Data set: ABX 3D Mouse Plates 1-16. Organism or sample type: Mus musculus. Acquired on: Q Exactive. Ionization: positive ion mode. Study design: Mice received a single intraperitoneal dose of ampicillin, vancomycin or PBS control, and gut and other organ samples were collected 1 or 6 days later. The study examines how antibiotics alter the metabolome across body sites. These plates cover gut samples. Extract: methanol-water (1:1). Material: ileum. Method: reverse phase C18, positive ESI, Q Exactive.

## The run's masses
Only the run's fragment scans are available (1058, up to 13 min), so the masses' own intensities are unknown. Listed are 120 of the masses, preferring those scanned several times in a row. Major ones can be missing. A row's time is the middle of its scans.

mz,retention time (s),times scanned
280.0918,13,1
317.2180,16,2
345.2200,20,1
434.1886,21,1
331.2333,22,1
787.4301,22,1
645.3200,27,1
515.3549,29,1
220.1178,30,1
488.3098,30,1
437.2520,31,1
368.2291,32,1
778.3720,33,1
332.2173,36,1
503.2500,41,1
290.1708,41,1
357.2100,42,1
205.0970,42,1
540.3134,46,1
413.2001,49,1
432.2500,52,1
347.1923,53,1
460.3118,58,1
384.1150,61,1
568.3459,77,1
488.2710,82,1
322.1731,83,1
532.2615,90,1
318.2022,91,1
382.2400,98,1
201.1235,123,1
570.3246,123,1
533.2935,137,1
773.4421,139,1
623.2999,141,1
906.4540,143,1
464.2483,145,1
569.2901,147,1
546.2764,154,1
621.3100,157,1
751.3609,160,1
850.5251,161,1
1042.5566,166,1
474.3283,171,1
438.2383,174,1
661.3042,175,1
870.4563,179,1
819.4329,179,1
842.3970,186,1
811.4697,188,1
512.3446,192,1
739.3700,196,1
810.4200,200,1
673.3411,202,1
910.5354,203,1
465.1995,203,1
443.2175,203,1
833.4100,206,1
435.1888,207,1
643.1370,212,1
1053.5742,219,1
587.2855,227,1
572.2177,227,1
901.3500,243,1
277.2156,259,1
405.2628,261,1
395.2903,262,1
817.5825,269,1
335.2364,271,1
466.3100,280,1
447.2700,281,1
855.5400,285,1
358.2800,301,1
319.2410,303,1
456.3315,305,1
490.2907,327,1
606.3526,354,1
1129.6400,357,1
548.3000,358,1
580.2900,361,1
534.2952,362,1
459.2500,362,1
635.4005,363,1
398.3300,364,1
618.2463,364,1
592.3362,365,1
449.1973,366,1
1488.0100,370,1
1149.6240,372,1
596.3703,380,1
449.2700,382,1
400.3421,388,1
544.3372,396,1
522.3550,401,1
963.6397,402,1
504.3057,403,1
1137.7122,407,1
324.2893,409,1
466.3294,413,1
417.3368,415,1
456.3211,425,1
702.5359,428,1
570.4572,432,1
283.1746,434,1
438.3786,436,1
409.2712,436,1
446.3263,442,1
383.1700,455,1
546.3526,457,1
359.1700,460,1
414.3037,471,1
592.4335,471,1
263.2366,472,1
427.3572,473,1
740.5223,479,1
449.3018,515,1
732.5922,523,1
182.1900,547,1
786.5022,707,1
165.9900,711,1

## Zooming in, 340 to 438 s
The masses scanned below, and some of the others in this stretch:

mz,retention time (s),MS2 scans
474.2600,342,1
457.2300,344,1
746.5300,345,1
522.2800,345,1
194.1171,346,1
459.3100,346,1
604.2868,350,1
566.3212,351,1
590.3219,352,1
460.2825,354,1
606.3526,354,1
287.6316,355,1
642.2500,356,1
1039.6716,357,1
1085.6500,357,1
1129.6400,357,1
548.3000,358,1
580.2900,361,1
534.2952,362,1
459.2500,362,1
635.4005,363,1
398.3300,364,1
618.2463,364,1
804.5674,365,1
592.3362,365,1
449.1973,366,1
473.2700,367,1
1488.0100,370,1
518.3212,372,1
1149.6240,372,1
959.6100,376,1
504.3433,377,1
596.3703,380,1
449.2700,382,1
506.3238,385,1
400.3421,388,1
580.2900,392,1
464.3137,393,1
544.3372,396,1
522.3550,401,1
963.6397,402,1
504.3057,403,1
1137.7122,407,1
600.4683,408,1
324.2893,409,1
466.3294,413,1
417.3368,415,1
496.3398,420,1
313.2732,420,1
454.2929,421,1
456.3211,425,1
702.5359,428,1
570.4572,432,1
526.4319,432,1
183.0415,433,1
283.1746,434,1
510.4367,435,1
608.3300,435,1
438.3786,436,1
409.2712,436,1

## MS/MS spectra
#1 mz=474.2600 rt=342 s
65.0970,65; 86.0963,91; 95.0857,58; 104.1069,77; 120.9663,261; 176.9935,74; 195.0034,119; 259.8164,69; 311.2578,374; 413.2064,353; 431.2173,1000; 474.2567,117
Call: Tentatively the lipid LPE 16:1 (C21H42NO7P, [M+Na]+). Estimated probability 0.51.
Peaks: 474.2567 precursor; 431.2173 C19H37NaO7P+; 413.2064 C19H35NaO6P+; 311.2578 C19H35O3+; 195.0034 C3H9NaO6P+; 104.1069 C5H14NO+; 95.0857 C7H11+; 86.0963 C5H12N+

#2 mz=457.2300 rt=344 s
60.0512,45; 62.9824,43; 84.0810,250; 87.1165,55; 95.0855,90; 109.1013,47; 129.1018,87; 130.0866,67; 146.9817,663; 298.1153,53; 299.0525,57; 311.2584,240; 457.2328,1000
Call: Small ions: 130.0866 C6H12NO2+, 109.1013 C8H13+, 95.0855 C7H11+, 87.1165 C6H15+, 84.0810 C5H10N+.

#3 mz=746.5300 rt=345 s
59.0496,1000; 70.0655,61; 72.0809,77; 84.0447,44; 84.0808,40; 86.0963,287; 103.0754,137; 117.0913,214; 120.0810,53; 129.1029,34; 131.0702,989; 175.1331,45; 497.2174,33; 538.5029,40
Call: Small ions: 131.0702 C6H11O3+, 120.0810 C8H10N+, 117.0913 C6H13O2+, 103.0754 C5H11O2+, 86.0963 C5H12N+, 72.0809 C4H10N+, 70.0655 C4H8N+, 59.0496 C3H7O+. Tentative formulas, best first: C40H77NO9P+, score 0.23.

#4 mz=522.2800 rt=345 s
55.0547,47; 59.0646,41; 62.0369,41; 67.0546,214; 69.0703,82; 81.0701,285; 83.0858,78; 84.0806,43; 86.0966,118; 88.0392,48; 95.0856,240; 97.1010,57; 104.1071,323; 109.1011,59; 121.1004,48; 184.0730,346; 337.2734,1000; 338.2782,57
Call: Tentatively the lipid LPS 18:2 (C24H44NO9P, [M+H]+). Estimated probability 0.52.
Peaks: 337.2734 C21H37O3+; 184.0730 C5H15NO4P+; 121.1004 C9H13+; 109.1011 C8H13+; 104.1071 C5H14NO+; 97.1010 C7H13+; 95.0856 C7H11+; 88.0392 C3H6NO2+; 86.0966 C5H12N+; 84.0806 C5H10N+; 83.0858 C6H11+; 81.0701 C6H9+; 69.0703 C5H9+; 67.0546 C5H7+; 55.0547 C4H7+

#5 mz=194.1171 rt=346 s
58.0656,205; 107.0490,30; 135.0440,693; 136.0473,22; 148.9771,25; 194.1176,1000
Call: [M]+ of C11H16NO2; best candidate, uncertain: (4-carboxyphenyl)methyl-trimethylazanium, C[N+](C)(C)Cc1ccc(C(=O)O)cc1. Estimated probability 0.58.
Peaks: 194.1176 precursor; 135.0440 C8H7O2+; 107.0490 C7H7O+; 58.0656 C3H8N+
Chance of each structure for C11H16NO2 [M]+: 58% (4-carboxyphenyl)methyl-trimethylazanium, C[N+](C)(C)Cc1ccc(C(=O)O)cc1; 6% (3-carboxyphenyl)methyl-trimethylazanium, C[N+](C)(C)Cc1cccc(C(=O)O)c1; 36% something else

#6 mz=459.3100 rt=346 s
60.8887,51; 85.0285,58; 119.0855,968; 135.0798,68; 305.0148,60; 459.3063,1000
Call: Small ions: 119.0855 C9H11+, 85.0285 C4H5O2+. Tentative formulas, best first: C28H43O5+, score 0.37.

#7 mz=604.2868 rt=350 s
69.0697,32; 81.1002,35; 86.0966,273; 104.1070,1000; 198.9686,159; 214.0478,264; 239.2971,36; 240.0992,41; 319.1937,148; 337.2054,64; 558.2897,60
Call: Small ions: 104.1070 C5H14NO+, 86.0966 C5H12N+. Tentative formulas, best first: C31H46N3O5S2+, score 0.09.

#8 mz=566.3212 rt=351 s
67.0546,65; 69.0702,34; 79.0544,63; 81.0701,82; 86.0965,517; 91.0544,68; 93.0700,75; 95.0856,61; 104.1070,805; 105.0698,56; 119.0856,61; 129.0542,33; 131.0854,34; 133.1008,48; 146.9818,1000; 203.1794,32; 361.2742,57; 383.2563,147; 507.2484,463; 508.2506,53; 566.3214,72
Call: Likely formula C28H50NO7P ([M+Na]+, ion C28H50NNaO7P+). Estimated probability 0.98. Class: Glycerophospholipids.
Peaks: 566.3214 precursor; 507.2484 C25H41NaO7P+; 361.2742 C23H37O3+; 146.9818 C2H5NaO4P+; 133.1008 C10H13+; 119.0856 C9H11+; 105.0698 C8H9+; 104.1070 C5H14NO+; 95.0856 C7H11+; 93.0700 C7H9+; 91.0544 C7H7+; 86.0965 C5H12N+; 81.0701 C6H9+; 79.0544 C6H7+; 67.0546 C5H7+

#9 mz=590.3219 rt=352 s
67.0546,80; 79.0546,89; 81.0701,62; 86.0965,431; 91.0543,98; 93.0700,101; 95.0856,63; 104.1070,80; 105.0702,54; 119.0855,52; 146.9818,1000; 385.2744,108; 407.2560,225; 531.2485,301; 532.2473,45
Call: Tentatively the lipid LPC 22:6 (C30H50NO7P, [M+Na]+). Estimated probability 0.60.
Peaks: 531.2485 C27H41NaO7P+; 385.2744 C25H37O3+; 146.9818 C2H5NaO4P+; 119.0855 C9H11+; 105.0702 C8H9+; 104.1070 C5H14NO+; 95.0856 C7H11+; 93.0700 C7H9+; 91.0543 C7H7+; 86.0965 C5H12N+; 81.0701 C6H9+; 79.0546 C6H7+; 67.0546 C5H7+

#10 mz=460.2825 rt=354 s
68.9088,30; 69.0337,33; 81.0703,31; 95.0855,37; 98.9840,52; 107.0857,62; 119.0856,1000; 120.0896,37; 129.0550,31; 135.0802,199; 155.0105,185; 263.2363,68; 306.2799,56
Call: Best ion formula, uncertain: C23H43NO6P+. This ion alone may not settle the call. Estimated probability 0.67.
Peaks: 306.2799 C20H36NO+; 263.2363 C18H31O+; 155.0105 C3H8O5P+; 135.0802 C9H11O+; 119.0856 C9H11+; 107.0857 C8H11+; 98.9840 H4O4P+

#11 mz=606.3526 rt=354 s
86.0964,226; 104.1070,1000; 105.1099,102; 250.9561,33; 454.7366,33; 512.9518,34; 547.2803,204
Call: Tentatively the lipid LPC 23:5 (C31H54NO7P, [M+Na]+). Estimated probability 0.52.
Peaks: 547.2803 C28H45NaO7P+; 104.1070 C5H14NO+; 86.0964 C5H12N+

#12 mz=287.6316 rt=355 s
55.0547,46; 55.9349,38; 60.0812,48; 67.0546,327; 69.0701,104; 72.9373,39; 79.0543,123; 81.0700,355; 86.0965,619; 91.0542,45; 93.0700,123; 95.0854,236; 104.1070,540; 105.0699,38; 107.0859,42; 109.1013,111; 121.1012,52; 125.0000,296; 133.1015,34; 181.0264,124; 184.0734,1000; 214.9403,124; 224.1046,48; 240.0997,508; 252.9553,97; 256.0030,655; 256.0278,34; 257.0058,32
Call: Small ions: 86.0965 C5H12N+, 81.0700 C6H9+, 79.0543 C6H7+, 69.0701 C5H9+, 67.0546 C5H7+.

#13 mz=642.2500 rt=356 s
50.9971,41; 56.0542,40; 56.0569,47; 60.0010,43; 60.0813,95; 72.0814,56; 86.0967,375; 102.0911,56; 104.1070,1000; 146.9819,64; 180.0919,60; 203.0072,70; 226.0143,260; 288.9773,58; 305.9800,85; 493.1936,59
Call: Small ions: 104.1070 C5H14NO+, 102.0911 C5H12NO+, 86.0967 C5H12N+, 60.0813 C3H10N+.

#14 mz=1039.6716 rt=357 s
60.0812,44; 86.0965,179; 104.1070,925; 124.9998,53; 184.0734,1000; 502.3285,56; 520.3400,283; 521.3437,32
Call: Best ion formula, uncertain: C52H101N2O14P2+. Estimated probability 0.80. Class: Glycerophospholipids.
Peaks: 502.3285 C26H49NO6P+; 184.0734 C5H15NO4P+; 124.9998 C2H6O4P+; 104.1070 C5H14NO+; 86.0965 C5H12N+; 60.0812 C3H10N+

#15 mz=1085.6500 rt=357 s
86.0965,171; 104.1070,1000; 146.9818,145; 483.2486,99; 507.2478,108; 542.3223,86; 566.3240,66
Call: Best ion formula, uncertain: C54H100N2NaO14P2+. Estimated probability 0.64.
Peaks: 146.9818 C2H5NaO4P+; 104.1070 C5H14NO+; 86.0965 C5H12N+

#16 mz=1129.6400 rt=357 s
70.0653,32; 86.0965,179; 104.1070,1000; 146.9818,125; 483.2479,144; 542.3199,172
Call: Small ions: 104.1070 C5H14NO+, 86.0965 C5H12N+.

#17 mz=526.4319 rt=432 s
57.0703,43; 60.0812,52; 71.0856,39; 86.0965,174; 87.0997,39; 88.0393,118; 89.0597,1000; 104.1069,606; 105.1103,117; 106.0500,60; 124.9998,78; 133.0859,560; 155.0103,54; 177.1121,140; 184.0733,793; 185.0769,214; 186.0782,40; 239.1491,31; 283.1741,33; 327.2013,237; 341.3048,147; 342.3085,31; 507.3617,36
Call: Small ions: 133.0859 C6H13O3+, 106.0500 C3H8NO3+, 104.1069 C5H14NO+, 89.0597 C4H9O2+, 88.0393 C3H6NO2+, 86.0965 C5H12N+, 60.0812 C3H10N+.

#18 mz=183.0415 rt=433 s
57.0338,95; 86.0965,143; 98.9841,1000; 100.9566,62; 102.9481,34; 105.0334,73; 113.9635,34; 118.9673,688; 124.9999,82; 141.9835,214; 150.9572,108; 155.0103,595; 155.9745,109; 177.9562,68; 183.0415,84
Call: Mass differences fit C2H4 to 155.0103. Small ions: 57.0338 C3H5O+.

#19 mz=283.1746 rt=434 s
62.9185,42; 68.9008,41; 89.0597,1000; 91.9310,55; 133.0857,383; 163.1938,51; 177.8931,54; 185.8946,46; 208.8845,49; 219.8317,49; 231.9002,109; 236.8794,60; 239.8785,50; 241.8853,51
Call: [M+H]+ of C12H26O7; best candidate, uncertain: Hexaethylene glycol, OCCOCCOCCOCCOCCOCCO. Estimated probability 0.58. Class: Organooxygen compounds. A better scan would help confirm this.
Peaks: 133.0857 C6H13O3+; 89.0597 C4H9O2+
Chance of each structure for C12H26O7 [M+H]+: 58% Hexaethylene glycol, OCCOCCOCCOCCOCCOCCO; 42% something else

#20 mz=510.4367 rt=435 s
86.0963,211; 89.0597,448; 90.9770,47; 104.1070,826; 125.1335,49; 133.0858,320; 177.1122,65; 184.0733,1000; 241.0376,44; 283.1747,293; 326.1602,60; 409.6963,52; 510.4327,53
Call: Small ions: 133.0858 C6H13O3+, 104.1070 C5H14NO+, 89.0597 C4H9O2+, 86.0963 C5H12N+.

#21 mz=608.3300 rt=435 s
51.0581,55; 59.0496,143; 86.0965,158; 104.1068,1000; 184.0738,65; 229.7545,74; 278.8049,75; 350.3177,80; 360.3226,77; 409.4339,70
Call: Small ions: 104.1068 C5H14NO+, 86.0965 C5H12N+, 59.0496 C3H7O+. Tentative formulas, best first: C32H47N3NaO7+, score 0.25.

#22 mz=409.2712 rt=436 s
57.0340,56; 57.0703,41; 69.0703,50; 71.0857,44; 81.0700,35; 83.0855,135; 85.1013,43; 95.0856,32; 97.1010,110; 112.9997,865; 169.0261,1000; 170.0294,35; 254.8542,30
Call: Likely formula C20H41O6P ([M+H]+, ion C20H42O6P+). Estimated probability 0.90.
Peaks: 169.0261 C4H10O5P+; 112.9997 CH6O4P+; 97.1010 C7H13+; 85.1013 C6H13+; 83.0855 C6H11+; 71.0857 C5H11+; 69.0703 C5H9+; 57.0703 C4H9+; 57.0340 C3H5O+
Chance of each structure for C20H41O6P [M+H]+: 19% CCCCCCCCCCCCCCCC1OCC(COP(=O)(O)OC)O1 (in silico); 81% something else

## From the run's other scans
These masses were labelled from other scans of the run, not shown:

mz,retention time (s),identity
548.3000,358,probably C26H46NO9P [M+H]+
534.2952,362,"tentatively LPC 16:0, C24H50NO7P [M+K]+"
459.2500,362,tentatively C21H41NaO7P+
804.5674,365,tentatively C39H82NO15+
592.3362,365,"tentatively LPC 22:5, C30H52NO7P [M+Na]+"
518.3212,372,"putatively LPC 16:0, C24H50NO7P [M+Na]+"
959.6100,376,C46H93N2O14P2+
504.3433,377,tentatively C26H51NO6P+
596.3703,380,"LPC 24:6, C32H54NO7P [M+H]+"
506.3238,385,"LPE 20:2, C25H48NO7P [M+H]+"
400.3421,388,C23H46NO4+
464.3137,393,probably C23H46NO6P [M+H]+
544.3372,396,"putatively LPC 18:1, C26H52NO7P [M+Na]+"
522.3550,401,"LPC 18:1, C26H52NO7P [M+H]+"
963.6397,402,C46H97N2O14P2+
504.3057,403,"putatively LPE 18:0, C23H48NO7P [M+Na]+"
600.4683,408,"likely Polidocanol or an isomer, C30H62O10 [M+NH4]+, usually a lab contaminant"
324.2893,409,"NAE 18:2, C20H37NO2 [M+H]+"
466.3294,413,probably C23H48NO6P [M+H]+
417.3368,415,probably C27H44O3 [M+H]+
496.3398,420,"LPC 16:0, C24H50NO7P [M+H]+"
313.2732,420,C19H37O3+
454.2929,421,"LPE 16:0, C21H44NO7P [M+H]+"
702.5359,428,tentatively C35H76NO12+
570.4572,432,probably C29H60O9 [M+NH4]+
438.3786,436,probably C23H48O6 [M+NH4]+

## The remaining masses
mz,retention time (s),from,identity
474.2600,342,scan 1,"tentatively LPE 16:1, C21H42NO7P [M+Na]+"
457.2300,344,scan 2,unknown
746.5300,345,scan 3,unknown
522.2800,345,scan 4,"tentatively LPS 18:2, C24H44NO9P [M+H]+"
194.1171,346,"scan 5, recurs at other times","tentatively (4-carboxyphenyl)methyl-trimethylazanium, C11H16NO2 [M]+, usually a lab contaminant (perhaps background, or a peak's tail)"
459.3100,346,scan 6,unknown
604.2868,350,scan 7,unknown
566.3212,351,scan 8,probably C28H50NO7P [M+Na]+
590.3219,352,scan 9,"tentatively LPC 22:6, C30H50NO7P [M+Na]+"
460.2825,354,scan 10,tentatively C23H43NO6P+
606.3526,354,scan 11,"tentatively LPC 23:5, C31H54NO7P [M+Na]+"
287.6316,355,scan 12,unknown
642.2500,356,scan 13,unknown
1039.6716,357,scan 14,tentatively C52H101N2O14P2+
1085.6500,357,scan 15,tentatively C54H100N2NaO14P2+
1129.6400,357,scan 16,unknown
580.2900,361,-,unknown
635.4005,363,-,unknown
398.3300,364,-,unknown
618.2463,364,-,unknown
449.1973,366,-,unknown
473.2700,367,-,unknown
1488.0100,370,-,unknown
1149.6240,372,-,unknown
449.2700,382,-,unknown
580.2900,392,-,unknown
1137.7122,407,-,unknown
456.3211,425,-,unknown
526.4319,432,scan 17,unknown
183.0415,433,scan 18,unknown
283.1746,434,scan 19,"tentatively Hexaethylene glycol, C12H26O7 [M+H]+, usually a lab contaminant"
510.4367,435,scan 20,unknown
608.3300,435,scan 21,unknown
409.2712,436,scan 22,probably C20H41O6P [M+H]+